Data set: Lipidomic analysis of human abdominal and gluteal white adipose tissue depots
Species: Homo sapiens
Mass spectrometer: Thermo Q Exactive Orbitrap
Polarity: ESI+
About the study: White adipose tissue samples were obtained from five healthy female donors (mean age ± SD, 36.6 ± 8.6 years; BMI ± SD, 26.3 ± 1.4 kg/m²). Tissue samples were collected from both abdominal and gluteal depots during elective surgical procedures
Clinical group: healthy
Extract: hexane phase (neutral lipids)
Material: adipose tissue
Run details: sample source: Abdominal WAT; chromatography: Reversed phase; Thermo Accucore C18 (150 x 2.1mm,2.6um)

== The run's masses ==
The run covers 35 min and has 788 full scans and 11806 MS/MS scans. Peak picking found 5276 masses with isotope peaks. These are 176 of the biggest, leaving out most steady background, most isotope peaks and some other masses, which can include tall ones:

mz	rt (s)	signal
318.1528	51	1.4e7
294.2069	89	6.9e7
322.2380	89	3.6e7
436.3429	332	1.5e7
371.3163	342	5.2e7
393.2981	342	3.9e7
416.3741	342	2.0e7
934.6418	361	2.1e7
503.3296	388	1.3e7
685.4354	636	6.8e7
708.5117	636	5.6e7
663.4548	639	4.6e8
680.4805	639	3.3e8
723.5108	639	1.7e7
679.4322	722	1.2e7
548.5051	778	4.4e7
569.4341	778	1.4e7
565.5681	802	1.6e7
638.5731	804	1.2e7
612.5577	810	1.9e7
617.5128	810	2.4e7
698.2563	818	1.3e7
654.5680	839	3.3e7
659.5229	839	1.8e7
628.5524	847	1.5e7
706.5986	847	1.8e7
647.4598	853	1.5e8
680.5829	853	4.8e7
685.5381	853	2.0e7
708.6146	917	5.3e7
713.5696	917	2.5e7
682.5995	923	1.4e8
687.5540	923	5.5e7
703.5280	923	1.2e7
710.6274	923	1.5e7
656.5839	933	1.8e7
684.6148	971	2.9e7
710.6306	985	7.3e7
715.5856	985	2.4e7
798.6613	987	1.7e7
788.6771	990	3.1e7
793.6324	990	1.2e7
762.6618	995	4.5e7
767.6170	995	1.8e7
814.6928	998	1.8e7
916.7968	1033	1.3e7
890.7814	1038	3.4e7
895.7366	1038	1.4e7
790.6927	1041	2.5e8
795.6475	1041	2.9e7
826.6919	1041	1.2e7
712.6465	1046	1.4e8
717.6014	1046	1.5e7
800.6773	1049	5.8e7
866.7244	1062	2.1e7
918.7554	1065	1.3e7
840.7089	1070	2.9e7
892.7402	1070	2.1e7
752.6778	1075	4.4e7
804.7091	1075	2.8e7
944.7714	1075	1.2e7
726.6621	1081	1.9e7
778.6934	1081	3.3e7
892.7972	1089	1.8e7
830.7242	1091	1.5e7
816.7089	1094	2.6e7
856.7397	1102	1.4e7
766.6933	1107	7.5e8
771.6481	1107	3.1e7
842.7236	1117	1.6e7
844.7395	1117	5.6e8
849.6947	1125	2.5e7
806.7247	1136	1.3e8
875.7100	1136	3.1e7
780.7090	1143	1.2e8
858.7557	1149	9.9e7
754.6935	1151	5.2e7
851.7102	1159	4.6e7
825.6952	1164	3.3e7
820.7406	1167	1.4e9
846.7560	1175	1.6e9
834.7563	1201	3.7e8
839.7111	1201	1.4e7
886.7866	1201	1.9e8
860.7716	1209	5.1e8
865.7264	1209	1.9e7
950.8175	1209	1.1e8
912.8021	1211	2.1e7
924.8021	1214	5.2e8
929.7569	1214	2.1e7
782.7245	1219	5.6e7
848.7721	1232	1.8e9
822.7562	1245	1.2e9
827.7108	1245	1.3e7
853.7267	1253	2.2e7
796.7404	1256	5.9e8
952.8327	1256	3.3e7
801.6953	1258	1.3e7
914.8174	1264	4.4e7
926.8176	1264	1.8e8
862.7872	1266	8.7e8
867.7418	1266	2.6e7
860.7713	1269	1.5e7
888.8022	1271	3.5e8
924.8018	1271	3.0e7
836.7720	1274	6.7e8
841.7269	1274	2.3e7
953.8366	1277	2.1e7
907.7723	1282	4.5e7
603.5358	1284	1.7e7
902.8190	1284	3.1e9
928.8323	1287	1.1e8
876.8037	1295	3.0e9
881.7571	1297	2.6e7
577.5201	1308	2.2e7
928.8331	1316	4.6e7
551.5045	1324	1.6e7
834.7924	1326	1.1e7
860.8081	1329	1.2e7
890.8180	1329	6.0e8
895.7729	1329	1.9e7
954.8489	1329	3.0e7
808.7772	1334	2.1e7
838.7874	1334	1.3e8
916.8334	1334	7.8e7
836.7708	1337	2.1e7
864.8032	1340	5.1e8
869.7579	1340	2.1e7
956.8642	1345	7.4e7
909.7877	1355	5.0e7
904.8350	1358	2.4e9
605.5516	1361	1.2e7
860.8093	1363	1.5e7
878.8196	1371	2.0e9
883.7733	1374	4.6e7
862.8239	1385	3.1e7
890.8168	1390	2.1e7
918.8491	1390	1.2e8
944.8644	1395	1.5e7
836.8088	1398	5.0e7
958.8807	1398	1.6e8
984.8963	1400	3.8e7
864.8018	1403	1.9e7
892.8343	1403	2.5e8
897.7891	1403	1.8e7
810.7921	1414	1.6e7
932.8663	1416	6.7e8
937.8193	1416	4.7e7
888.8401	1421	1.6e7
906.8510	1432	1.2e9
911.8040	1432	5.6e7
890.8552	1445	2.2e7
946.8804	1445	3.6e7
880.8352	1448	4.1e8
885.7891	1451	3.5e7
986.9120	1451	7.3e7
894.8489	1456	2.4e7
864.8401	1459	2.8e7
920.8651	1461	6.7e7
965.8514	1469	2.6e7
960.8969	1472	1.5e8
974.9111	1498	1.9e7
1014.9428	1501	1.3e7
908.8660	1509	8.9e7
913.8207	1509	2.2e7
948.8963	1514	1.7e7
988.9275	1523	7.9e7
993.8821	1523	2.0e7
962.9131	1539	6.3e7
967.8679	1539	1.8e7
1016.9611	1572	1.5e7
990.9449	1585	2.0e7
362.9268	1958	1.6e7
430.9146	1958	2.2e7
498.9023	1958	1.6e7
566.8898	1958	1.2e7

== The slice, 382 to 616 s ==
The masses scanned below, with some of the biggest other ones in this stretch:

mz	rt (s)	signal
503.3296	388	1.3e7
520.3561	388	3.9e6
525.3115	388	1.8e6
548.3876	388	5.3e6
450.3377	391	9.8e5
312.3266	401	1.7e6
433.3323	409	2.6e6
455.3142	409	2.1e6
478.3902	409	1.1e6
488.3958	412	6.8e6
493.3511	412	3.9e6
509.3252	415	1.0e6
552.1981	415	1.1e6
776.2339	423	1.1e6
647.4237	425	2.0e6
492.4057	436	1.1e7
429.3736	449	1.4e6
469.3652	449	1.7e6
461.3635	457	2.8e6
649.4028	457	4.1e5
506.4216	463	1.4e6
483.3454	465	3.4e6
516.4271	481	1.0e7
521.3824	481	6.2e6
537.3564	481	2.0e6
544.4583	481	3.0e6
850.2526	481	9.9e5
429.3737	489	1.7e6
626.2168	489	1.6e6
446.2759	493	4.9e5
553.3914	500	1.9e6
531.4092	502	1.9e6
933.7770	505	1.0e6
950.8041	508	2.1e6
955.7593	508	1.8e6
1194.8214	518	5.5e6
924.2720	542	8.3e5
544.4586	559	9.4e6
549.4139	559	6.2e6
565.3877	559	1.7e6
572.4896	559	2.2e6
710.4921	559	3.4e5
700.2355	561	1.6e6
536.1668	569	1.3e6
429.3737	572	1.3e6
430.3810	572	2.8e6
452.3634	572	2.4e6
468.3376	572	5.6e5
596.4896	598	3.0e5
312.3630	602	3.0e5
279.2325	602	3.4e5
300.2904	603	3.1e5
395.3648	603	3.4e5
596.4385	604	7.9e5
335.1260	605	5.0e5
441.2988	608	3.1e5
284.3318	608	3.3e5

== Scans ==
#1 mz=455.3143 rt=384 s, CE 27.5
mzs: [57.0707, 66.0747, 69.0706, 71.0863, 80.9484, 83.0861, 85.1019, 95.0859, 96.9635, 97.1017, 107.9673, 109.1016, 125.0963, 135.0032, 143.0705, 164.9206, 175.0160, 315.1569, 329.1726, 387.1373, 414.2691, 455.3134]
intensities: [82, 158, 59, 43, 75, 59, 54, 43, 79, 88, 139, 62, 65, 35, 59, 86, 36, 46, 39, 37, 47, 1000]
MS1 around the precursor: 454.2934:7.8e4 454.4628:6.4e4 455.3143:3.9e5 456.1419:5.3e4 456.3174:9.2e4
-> Ion formula probably C27H44NaO4+. A better scan would help confirm this.

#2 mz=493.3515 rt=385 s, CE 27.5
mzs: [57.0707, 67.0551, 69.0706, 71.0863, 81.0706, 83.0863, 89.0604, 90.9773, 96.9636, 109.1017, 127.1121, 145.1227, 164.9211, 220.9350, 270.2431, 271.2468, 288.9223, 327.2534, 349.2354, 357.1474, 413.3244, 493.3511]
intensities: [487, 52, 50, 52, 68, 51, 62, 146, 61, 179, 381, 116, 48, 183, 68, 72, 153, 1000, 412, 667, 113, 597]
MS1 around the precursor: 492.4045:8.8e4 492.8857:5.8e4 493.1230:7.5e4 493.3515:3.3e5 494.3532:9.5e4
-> Ion formula probably C27H50NaO6+.
Peaks: 57.0707 = C4H9+; 67.0551 = C5H7+; 69.0706 = C5H9+; 71.0863 = C5H11+; 81.0706 = C6H9+; 83.0863 = C6H11+; 109.1017 = C8H13+; 127.1121 = C8H15O+; 145.1227 = C8H17O2+; 349.2354 = C19H34NaO4+; 413.3244 = C22H46NaO5+; 493.3511 = precursor

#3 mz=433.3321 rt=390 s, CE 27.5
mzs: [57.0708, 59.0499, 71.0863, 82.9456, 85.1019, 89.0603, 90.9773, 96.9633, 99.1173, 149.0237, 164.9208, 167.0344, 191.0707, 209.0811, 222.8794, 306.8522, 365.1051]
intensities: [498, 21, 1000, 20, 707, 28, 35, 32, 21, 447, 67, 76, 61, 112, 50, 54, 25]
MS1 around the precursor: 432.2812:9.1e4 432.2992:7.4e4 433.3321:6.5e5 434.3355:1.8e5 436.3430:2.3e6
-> Ion C27H45O4+, likely [M+H]+ of C27H44O4; structure open. (p = 0.90).
Peaks: 57.0708 = C4H9+; 71.0863 = C5H11+; 85.1019 = C6H13+; 149.0237 = C8H5O3+; 167.0344 = C8H7O4+; 191.0707 = C11H11O3+; 209.0811 = C11H13O4+
Ranked candidates for C27H44O4 [M+H]+: CC(C)CCCCCCCOC(=O)c1ccccc1C(=O)OCCCCCCC(C)C (14%); 2-O-decyl 1-O-nonyl benzene-1,2-dicarboxylate, CCCCCCCCCCOC(=O)c1ccccc1C(=O)OCCCCCCCCC (9%); other (77%)

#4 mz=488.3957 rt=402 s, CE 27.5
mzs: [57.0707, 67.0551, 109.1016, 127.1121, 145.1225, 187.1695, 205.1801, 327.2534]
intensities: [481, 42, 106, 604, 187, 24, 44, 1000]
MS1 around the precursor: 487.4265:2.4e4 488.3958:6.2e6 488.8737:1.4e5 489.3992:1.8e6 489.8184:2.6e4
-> This mass peaks at the same time as that of scan 2, and the two masses fit one molecule, C27H50O6, as [M+Na]+ there and [M+NH4]+ here. So this ion is probably C27H54NO6+.
Peaks: 57.0707 = C4H9+; 67.0551 = C5H7+; 109.1016 = C8H13+; 127.1121 = C8H15O+; 145.1225 = C8H17O2+; 205.1801 = C11H25O3+; 327.2534 = C19H35O4+

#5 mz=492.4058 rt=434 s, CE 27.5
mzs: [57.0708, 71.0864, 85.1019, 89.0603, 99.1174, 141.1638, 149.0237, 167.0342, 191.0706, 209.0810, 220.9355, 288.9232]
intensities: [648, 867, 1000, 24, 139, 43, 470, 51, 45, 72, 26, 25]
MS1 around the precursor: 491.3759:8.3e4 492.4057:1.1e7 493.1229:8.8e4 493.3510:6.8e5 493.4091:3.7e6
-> Ion C30H54NO4+, likely [M+NH4]+ of C30H50O4; structure open. (p = 0.94).
Peaks: 57.0708 = C4H9+; 71.0864 = C5H11+; 85.1019 = C6H13+; 99.1174 = C7H15+; 141.1638 = C10H21+; 149.0237 = C8H5O3+; 167.0342 = C8H7O4+; 191.0706 = C11H11O3+; 209.0810 = C11H13O4+
Ranked candidates for C30H50O4 [M+NH4]+: Diundecyl phthalate, CCCCCCCCCCCOC(=O)c1ccccc1C(=O)OCCCCCCCCCCC (15%); bis(9-methyldecyl) benzene-1,2-dicarboxylate, CC(C)CCCCCCCCOC(=O)c1ccccc1C(=O)OCCCCCCCCC(C)C (11%); 1-O-decyl 2-O-dodecyl benzene-1,2-dicarboxylate, CCCCCCCCCCCCOC(=O)c1ccccc1C(=O)OCCCCCCCCCC (4%); other (70%)

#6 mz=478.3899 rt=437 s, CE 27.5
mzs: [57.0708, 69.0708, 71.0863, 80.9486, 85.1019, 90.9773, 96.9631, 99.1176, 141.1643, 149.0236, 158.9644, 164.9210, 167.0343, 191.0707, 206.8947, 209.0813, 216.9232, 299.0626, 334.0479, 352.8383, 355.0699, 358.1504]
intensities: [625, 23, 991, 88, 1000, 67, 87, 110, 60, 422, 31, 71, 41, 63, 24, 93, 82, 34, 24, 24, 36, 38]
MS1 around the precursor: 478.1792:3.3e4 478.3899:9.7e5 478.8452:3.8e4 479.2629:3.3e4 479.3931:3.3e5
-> Composition C29H52NO4+; not identified further. (p = 0.99). Likely class: Benzene and substituted derivatives.
Peaks: 57.0708 = C4H9+; 71.0863 = C5H11+; 85.1019 = C6H13+; 99.1176 = C7H15+; 141.1643 = C10H21+; 149.0236 = C8H5O3+; 167.0343 = C8H7O4+; 191.0707 = C11H11O3+; 209.0813 = C11H13O4+

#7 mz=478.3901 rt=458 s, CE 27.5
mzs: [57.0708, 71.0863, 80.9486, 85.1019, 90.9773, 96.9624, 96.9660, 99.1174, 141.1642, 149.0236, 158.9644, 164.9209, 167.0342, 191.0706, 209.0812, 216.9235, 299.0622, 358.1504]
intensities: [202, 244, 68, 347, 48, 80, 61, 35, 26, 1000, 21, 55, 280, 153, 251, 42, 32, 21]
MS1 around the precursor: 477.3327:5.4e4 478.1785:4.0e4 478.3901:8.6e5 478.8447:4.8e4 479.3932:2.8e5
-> Ion C29H52NO4+, likely [M+NH4]+ of C29H48O4; structure open. (p = 0.94).
Peaks: 57.0708 = C4H9+; 71.0863 = C5H11+; 85.1019 = C6H13+; 149.0236 = C8H5O3+; 167.0342 = C8H7O4+; 191.0706 = C11H11O3+; 209.0812 = C11H13O4+
Ranked candidates for C29H48O4 [M+NH4]+: 1-O-decyl 2-O-undecyl benzene-1,2-dicarboxylate, CCCCCCCCCCCOC(=O)c1ccccc1C(=O)OCCCCCCCCCC (10%); 2-O-octadecyl 1-O-propyl benzene-1,2-dicarboxylate, CCCCCCCCCCCCCCCCCCOC(=O)c1ccccc1C(=O)OCCC (5%); other (85%)

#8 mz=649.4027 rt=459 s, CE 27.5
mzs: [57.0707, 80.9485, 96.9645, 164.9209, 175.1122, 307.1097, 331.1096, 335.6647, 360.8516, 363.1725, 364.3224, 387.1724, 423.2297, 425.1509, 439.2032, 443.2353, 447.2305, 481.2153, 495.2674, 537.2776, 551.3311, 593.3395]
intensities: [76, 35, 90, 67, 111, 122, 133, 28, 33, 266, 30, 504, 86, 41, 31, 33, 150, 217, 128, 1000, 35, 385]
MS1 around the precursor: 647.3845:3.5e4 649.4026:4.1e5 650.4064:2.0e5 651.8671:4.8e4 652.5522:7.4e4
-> Formula candidates: C33H63O8P2+, score 0.19. By mass alone: 57.0707 C4H9+.

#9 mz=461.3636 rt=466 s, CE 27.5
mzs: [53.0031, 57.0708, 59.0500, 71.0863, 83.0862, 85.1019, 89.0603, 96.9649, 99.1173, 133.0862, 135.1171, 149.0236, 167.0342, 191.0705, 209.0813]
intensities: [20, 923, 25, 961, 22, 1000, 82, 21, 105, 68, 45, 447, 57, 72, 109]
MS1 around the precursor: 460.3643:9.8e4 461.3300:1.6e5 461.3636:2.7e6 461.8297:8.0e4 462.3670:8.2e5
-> Composition C29H49O4+; not identified further. (p = 1.00).
Peaks: 57.0708 = C4H9+; 71.0863 = C5H11+; 85.1019 = C6H13+; 99.1173 = C7H15+; 149.0236 = C8H5O3+; 167.0342 = C8H7O4+; 191.0705 = C11H11O3+; 209.0813 = C11H13O4+

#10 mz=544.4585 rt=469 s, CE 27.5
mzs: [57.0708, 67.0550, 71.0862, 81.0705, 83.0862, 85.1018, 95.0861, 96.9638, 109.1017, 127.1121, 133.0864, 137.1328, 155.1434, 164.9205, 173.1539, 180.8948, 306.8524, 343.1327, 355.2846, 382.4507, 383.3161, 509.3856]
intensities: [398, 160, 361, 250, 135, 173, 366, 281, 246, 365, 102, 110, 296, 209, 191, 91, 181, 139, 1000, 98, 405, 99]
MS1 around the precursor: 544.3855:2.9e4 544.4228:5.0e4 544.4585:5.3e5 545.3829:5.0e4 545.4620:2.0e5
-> Composition C31H62NO6+; not identified further. (p = 1.00). Likely class: Glycerolipids.
Peaks: 57.0708 = C4H9+; 67.0550 = C5H7+; 71.0862 = C5H11+; 81.0705 = C6H9+; 83.0862 = C6H11+; 85.1018 = C6H13+; 95.0861 = C7H11+; 109.1017 = C8H13+; 127.1121 = C8H15O+; 137.1328 = C10H17+; 155.1434 = C10H19O+; 173.1539 = C10H21O2+; 383.3161 = C23H43O4+

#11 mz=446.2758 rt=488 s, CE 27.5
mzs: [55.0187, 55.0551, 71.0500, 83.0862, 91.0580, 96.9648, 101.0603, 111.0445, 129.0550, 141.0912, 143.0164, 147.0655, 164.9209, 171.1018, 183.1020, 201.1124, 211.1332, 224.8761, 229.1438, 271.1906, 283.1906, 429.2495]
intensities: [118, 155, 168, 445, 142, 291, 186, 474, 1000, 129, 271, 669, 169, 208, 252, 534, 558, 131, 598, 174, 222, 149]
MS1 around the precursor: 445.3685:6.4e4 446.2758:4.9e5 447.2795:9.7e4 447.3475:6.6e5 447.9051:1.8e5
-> Ion C22H40NO8+, likely [M+NH4]+ of C22H36O8; structure open. (p = 0.90).
Peaks: 55.0187 = C3H3O+; 55.0551 = C4H7+; 71.0500 = C4H7O+; 83.0862 = C6H11+; 101.0603 = C5H9O2+; 111.0445 = C6H7O2+; 129.0550 = C6H9O3+; 141.0912 = C8H13O2+; 147.0655 = C6H11O4+; 171.1018 = C9H15O3+; 183.1020 = C10H15O3+; 201.1124 = C10H17O4+; 211.1332 = C12H19O3+; 229.1438 = C12H21O4+; 429.2495 = C22H37O8+
Ranked candidates for C22H36O8 [M+NH4]+: O=C1CCCCC(=O)OCCCCOC(=O)CCCCC(=O)OCCCCCCO1 (in silico) (9%); CC1(C)COC(=O)CCCCC(=O)OCC(C)(C)COC(=O)CCCCC(=O)OC1 (4%); O=C1CCCCCCC(=O)OCCCCOC(=O)CCCCC(=O)OCCCCO1 (in silico) (3%); other (84%)

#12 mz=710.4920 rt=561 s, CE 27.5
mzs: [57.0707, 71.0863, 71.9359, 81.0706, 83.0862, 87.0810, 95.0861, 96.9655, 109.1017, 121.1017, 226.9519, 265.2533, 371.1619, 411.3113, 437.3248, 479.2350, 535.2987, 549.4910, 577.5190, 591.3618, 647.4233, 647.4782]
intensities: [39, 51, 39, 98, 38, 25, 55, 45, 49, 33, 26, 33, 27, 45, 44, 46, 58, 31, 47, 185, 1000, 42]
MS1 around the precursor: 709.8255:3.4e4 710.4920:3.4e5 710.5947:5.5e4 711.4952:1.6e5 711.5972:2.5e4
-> By mass alone: 95.0861 C7H11+, 81.0706 C6H9+, 71.0863 C5H11+.

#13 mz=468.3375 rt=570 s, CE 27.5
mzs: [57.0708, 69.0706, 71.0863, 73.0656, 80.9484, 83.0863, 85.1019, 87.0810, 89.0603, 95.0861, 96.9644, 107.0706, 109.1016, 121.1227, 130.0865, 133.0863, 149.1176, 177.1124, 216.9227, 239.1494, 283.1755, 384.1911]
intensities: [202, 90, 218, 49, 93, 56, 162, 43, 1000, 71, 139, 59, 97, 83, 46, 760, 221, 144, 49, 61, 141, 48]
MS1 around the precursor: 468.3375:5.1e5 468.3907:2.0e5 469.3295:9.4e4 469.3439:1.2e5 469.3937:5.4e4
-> By mass alone: 149.1176 C7H17O3+, 133.0863 C6H13O3+, 109.1016 C8H13+, 107.0706 C4H11O3+, 95.0861 C7H11+, 89.0603 C4H9O2+, 85.1019 C6H13+, 83.0863 C6H11+, 71.0863 C5H11+, 69.0706 C5H9+, 57.0708 C4H9+.

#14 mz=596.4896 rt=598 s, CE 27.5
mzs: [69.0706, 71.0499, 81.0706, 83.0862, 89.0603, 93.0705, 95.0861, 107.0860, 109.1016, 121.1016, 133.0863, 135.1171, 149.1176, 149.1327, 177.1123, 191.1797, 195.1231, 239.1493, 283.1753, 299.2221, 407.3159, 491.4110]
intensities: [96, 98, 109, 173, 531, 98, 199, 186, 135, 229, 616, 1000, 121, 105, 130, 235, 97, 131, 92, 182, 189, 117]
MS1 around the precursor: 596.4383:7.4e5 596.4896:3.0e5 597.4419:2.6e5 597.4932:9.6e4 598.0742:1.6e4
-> Ion formula probably C35H66NO6+. The spectrum may be mixed.
Peaks: 69.0706 = C5H9+; 71.0499 = C4H7O+; 81.0706 = C6H9+; 83.0862 = C6H11+; 93.0705 = C7H9+; 95.0861 = C7H11+; 107.0860 = C8H11+; 109.1016 = C8H13+; 149.1176 = C7H17O3+; 149.1327 = C11H17+; 191.1797 = C14H23+; 195.1231 = C8H19O5+; 239.1493 = C10H23O6+; 299.2221 = C17H31O4+; 491.4110 = C31H55O4+

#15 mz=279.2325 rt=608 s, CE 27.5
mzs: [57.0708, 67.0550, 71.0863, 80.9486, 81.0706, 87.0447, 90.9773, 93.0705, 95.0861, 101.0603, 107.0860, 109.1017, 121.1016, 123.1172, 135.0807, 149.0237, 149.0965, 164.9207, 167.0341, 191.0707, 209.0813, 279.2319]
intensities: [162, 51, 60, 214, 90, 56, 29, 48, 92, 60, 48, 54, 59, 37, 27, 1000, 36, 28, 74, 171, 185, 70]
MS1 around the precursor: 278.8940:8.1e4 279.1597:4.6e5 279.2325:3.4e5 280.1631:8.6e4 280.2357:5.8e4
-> Composition C18H31O2+; not identified further. This ion alone may not settle the call. Much of the strong signal is not assigned to this ion. The spectrum may be mixed.

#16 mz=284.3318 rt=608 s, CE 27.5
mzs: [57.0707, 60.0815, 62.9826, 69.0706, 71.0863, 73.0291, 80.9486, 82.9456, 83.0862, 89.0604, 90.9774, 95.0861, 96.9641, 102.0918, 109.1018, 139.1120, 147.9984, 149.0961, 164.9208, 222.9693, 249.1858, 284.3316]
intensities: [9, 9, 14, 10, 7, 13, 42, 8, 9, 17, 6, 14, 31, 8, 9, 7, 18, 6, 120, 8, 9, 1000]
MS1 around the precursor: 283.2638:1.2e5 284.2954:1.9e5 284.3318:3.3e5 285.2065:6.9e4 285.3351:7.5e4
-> Ion formula probably C19H42N+. This spectrum alone may not be enough to confirm it. The spectrum may be mixed.

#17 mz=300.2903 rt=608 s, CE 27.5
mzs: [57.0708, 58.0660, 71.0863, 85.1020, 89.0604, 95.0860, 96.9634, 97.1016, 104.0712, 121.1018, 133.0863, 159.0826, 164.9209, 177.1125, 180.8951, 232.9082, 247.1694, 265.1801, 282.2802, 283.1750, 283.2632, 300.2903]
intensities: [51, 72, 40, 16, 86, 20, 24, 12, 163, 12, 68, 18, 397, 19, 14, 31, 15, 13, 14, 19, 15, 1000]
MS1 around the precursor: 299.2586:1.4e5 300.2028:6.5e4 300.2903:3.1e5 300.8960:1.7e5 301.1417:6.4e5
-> Composition C18H38NO2+; not identified further.

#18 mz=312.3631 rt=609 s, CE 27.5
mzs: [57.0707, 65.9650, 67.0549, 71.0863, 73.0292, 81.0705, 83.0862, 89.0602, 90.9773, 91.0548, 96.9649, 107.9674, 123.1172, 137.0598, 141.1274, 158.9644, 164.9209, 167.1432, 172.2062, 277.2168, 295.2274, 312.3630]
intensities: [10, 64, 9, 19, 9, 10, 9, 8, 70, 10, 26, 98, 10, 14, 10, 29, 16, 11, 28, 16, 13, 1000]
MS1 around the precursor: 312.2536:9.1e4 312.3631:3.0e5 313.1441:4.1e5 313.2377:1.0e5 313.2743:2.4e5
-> Ion formula probably C21H46N+. This spectrum alone may not be enough to confirm it. The spectrum may be mixed.

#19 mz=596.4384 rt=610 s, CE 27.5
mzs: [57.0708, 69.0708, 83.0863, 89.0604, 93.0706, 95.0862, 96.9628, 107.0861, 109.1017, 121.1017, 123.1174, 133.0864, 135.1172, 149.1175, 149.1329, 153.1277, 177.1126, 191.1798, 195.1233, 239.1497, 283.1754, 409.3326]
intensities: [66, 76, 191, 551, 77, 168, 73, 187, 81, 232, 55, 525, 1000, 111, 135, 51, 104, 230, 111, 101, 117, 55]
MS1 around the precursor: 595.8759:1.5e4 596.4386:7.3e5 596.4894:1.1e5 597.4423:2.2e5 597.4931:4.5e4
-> Ion formula probably C30H62NO10+. (p = 0.52).
Peaks: 57.0708 = C4H9+; 69.0708 = C5H9+; 83.0863 = C6H11+; 89.0604 = C4H9O2+; 93.0706 = C7H9+; 95.0862 = C7H11+; 107.0861 = C8H11+; 109.1017 = C8H13+; 133.0864 = C6H13O3+; 149.1175 = C7H17O3+; 149.1329 = C11H17+; 153.1277 = C10H17O+; 177.1126 = C8H17O4+; 191.1798 = C14H23+; 195.1233 = C8H19O5+; 239.1497 = C10H23O6+

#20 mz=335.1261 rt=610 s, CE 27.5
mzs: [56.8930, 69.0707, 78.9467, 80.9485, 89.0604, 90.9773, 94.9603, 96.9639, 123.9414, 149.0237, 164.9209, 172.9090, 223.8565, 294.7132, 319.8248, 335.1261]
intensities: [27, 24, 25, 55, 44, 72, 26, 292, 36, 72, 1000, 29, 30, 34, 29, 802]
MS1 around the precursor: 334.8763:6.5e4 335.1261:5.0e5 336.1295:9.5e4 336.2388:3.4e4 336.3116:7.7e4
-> Composition C19H20NaO4+; not identified further. This ion alone may not settle the call. Much of the strong signal is not assigned to this ion.

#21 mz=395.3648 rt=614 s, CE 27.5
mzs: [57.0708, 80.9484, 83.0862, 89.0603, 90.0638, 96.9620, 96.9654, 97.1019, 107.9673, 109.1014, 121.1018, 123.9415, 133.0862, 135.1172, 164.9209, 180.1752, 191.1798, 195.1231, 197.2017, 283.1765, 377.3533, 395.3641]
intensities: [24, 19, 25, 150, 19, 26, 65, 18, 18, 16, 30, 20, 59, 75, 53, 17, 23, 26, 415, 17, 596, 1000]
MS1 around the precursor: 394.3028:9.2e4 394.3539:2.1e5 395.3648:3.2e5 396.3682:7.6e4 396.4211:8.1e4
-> Ion formula probably C24H47N2O2+. (p = 0.78).
Peaks: 57.0708 = C4H9+; 83.0862 = C6H11+; 197.2017 = C12H25N2+; 377.3533 = C24H45N2O+; 395.3641 = precursor
Ranked candidates for C24H46N2O2 [M+H]+: 1,14-diazacyclohexacosane-2,15-dione, O=C1CCCCCCCCCCCNC(=O)CCCCCCCCCCCN1 (35%); other (65%)

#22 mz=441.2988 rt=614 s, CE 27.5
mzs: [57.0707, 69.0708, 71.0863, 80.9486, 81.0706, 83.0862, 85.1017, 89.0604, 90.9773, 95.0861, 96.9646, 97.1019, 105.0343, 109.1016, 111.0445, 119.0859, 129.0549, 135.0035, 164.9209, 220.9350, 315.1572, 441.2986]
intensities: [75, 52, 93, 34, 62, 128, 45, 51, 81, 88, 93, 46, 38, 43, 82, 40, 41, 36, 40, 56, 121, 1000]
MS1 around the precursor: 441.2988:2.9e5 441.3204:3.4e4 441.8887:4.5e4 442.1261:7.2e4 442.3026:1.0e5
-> [M+Na]+ of C26H42O4; a weak lead is Diisononyl phthalate, CC(C)CCCCCCOC(=O)c1ccccc1C(=O)OCCCCCCC(C)C or something close to it. This ion alone may not settle the call. (p = 0.63).
Peaks: 57.0707 = C4H9+; 69.0708 = C5H9+; 71.0863 = C5H11+; 81.0706 = C6H9+; 83.0862 = C6H11+; 85.1017 = C6H13+; 95.0861 = C7H11+; 97.1019 = C7H13+; 105.0343 = C7H5O+; 109.1016 = C8H13+; 111.0445 = C6H7O2+; 119.0859 = C9H11+; 129.0549 = C6H9O3+; 315.1572 = C17H24NaO4+; 441.2986 = precursor

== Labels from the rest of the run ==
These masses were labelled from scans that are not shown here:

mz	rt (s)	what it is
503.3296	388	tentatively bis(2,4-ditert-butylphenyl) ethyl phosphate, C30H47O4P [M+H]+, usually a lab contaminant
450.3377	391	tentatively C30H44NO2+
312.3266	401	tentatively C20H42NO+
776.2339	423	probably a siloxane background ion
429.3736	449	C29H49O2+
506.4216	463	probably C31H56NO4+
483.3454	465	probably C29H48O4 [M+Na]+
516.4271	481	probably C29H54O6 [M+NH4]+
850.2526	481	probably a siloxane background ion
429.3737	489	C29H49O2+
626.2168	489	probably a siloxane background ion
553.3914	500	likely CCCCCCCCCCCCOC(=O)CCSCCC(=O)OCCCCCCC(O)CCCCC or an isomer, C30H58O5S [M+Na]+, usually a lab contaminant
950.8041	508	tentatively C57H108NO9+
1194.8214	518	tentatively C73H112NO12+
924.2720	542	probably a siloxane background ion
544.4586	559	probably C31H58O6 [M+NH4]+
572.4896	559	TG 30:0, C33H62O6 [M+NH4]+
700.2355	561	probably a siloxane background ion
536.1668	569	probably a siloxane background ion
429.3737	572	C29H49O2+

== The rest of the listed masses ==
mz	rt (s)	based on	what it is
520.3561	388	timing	probably [M+NH4]+ of the molecule that gives 503.3296 (tentatively bis(2,4-ditert-butylphenyl) ethyl phosphate), usually a lab contaminant
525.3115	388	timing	probably [M+Na]+ of the molecule that gives 503.3296 (tentatively bis(2,4-ditert-butylphenyl) ethyl phosphate), usually a lab contaminant
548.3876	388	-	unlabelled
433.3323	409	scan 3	probably C27H44O4 [M+H]+
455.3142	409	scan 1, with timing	probably [M+Na]+ of the molecule that gives 433.3323 (C27H44O4)
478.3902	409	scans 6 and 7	probably C29H48O4 [M+NH4]+
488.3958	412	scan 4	C27H54NO6+, which with 493.3511 and 509.3252 fits [M+NH4]+ of C27H50O6
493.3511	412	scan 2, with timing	probably [M+Na]+ of the molecule that gives 488.3958 (C27H50O6)
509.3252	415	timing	probably [M+K]+ of the molecule that gives 488.3958 (C27H50O6)
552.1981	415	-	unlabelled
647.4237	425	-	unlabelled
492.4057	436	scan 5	probably C30H50O4 [M+NH4]+
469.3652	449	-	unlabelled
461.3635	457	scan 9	C29H49O4+
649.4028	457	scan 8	unlabelled
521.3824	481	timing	probably [M+Na]+ of the molecule that gives 516.4271 (C29H54O6)
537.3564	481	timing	probably [M+K]+ of the molecule that gives 516.4271 (C29H54O6)
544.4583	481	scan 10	C31H62NO6+
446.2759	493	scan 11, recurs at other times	probably C22H36O8 [M+NH4]+ (perhaps background, or a peak's tail)
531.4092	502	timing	probably [M+H]+ of the molecule that gives 553.3914 (likely CCCCCCCCCCCCOC(=O)CCSCCC(=O)OCCCCCCC(O)CCCCC or an isomer), usually a lab contaminant
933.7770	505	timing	probably [M+H]+ of the molecule that gives 950.8041 (tentatively C57H104O9)
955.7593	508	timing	probably [M+Na]+ of the molecule that gives 950.8041 (tentatively C57H104O9)
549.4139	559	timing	probably [M+Na]+ of the molecule that gives 544.4586 (C31H58O6)
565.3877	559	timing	probably [M+K]+ of the molecule that gives 544.4586 (C31H58O6)
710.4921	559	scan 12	unlabelled
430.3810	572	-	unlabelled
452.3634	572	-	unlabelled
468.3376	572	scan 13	unlabelled
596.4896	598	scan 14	tentatively C35H66NO6+ (the spectrum may be mixed)
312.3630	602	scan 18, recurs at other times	tentatively C21H46N+ (the spectrum may be mixed) (perhaps background, or a peak's tail)
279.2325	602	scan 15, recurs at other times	probably C18H31O2+ (the spectrum may be mixed) (perhaps background, or a peak's tail)
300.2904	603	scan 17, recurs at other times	probably C18H38NO2+ (perhaps background, or a peak's tail)
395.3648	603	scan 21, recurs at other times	tentatively C24H47N2O2+ (perhaps background, or a peak's tail)
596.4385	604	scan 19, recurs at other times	tentatively C30H62NO10+ (perhaps background, or a peak's tail)
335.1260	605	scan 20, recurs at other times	probably C19H20NaO4+ (the spectrum may be mixed) (perhaps background, or a peak's tail)
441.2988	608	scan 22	tentatively Diisononyl phthalate or an isomer, C26H42O4 [M+Na]+, usually a lab contaminant
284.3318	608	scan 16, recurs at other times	tentatively C19H42N+ (the spectrum may be mixed) (perhaps background, or a peak's tail)

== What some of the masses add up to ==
- At 388 s, 3 masses probably come from one molecule, tentatively bis(2,4-ditert-butylphenyl) ethyl phosphate (C30H47O4P), usually a lab contaminant: 503.3296 [M+H]+, 525.3115 [M+Na]+ and 520.3561 [M+NH4]+.
- At 409 s, 2 masses probably come from one molecule, C27H44O4: 433.3323 [M+H]+ and 455.3142 [M+Na]+.
- At 412 s, 3 masses probably come from one molecule, C27H50O6: 488.3958 [M+NH4]+, 493.3511 [M+Na]+ and 509.3252 [M+K]+.
- At 481 s, 3 masses probably come from one molecule, C29H54O6: 516.4271 [M+NH4]+, 521.3824 [M+Na]+ and 537.3564 [M+K]+.
- At 500 s, 2 masses probably come from one molecule, likely CCCCCCCCCCCCOC(=O)CCSCCC(=O)OCCCCCCC(O)CCCCC or an isomer (C30H58O5S), usually a lab contaminant: 553.3914 [M+Na]+ and 531.4092 [M+H]+.
- At 508 s, 3 masses probably come from one molecule, C57H104O9: 950.8041 [M+NH4]+, 933.7770 [M+H]+ and 955.7593 [M+Na]+.
- At 559 s, 3 masses probably come from one molecule, C31H58O6: 544.4586 [M+NH4]+, 549.4139 [M+Na]+ and 565.3877 [M+K]+.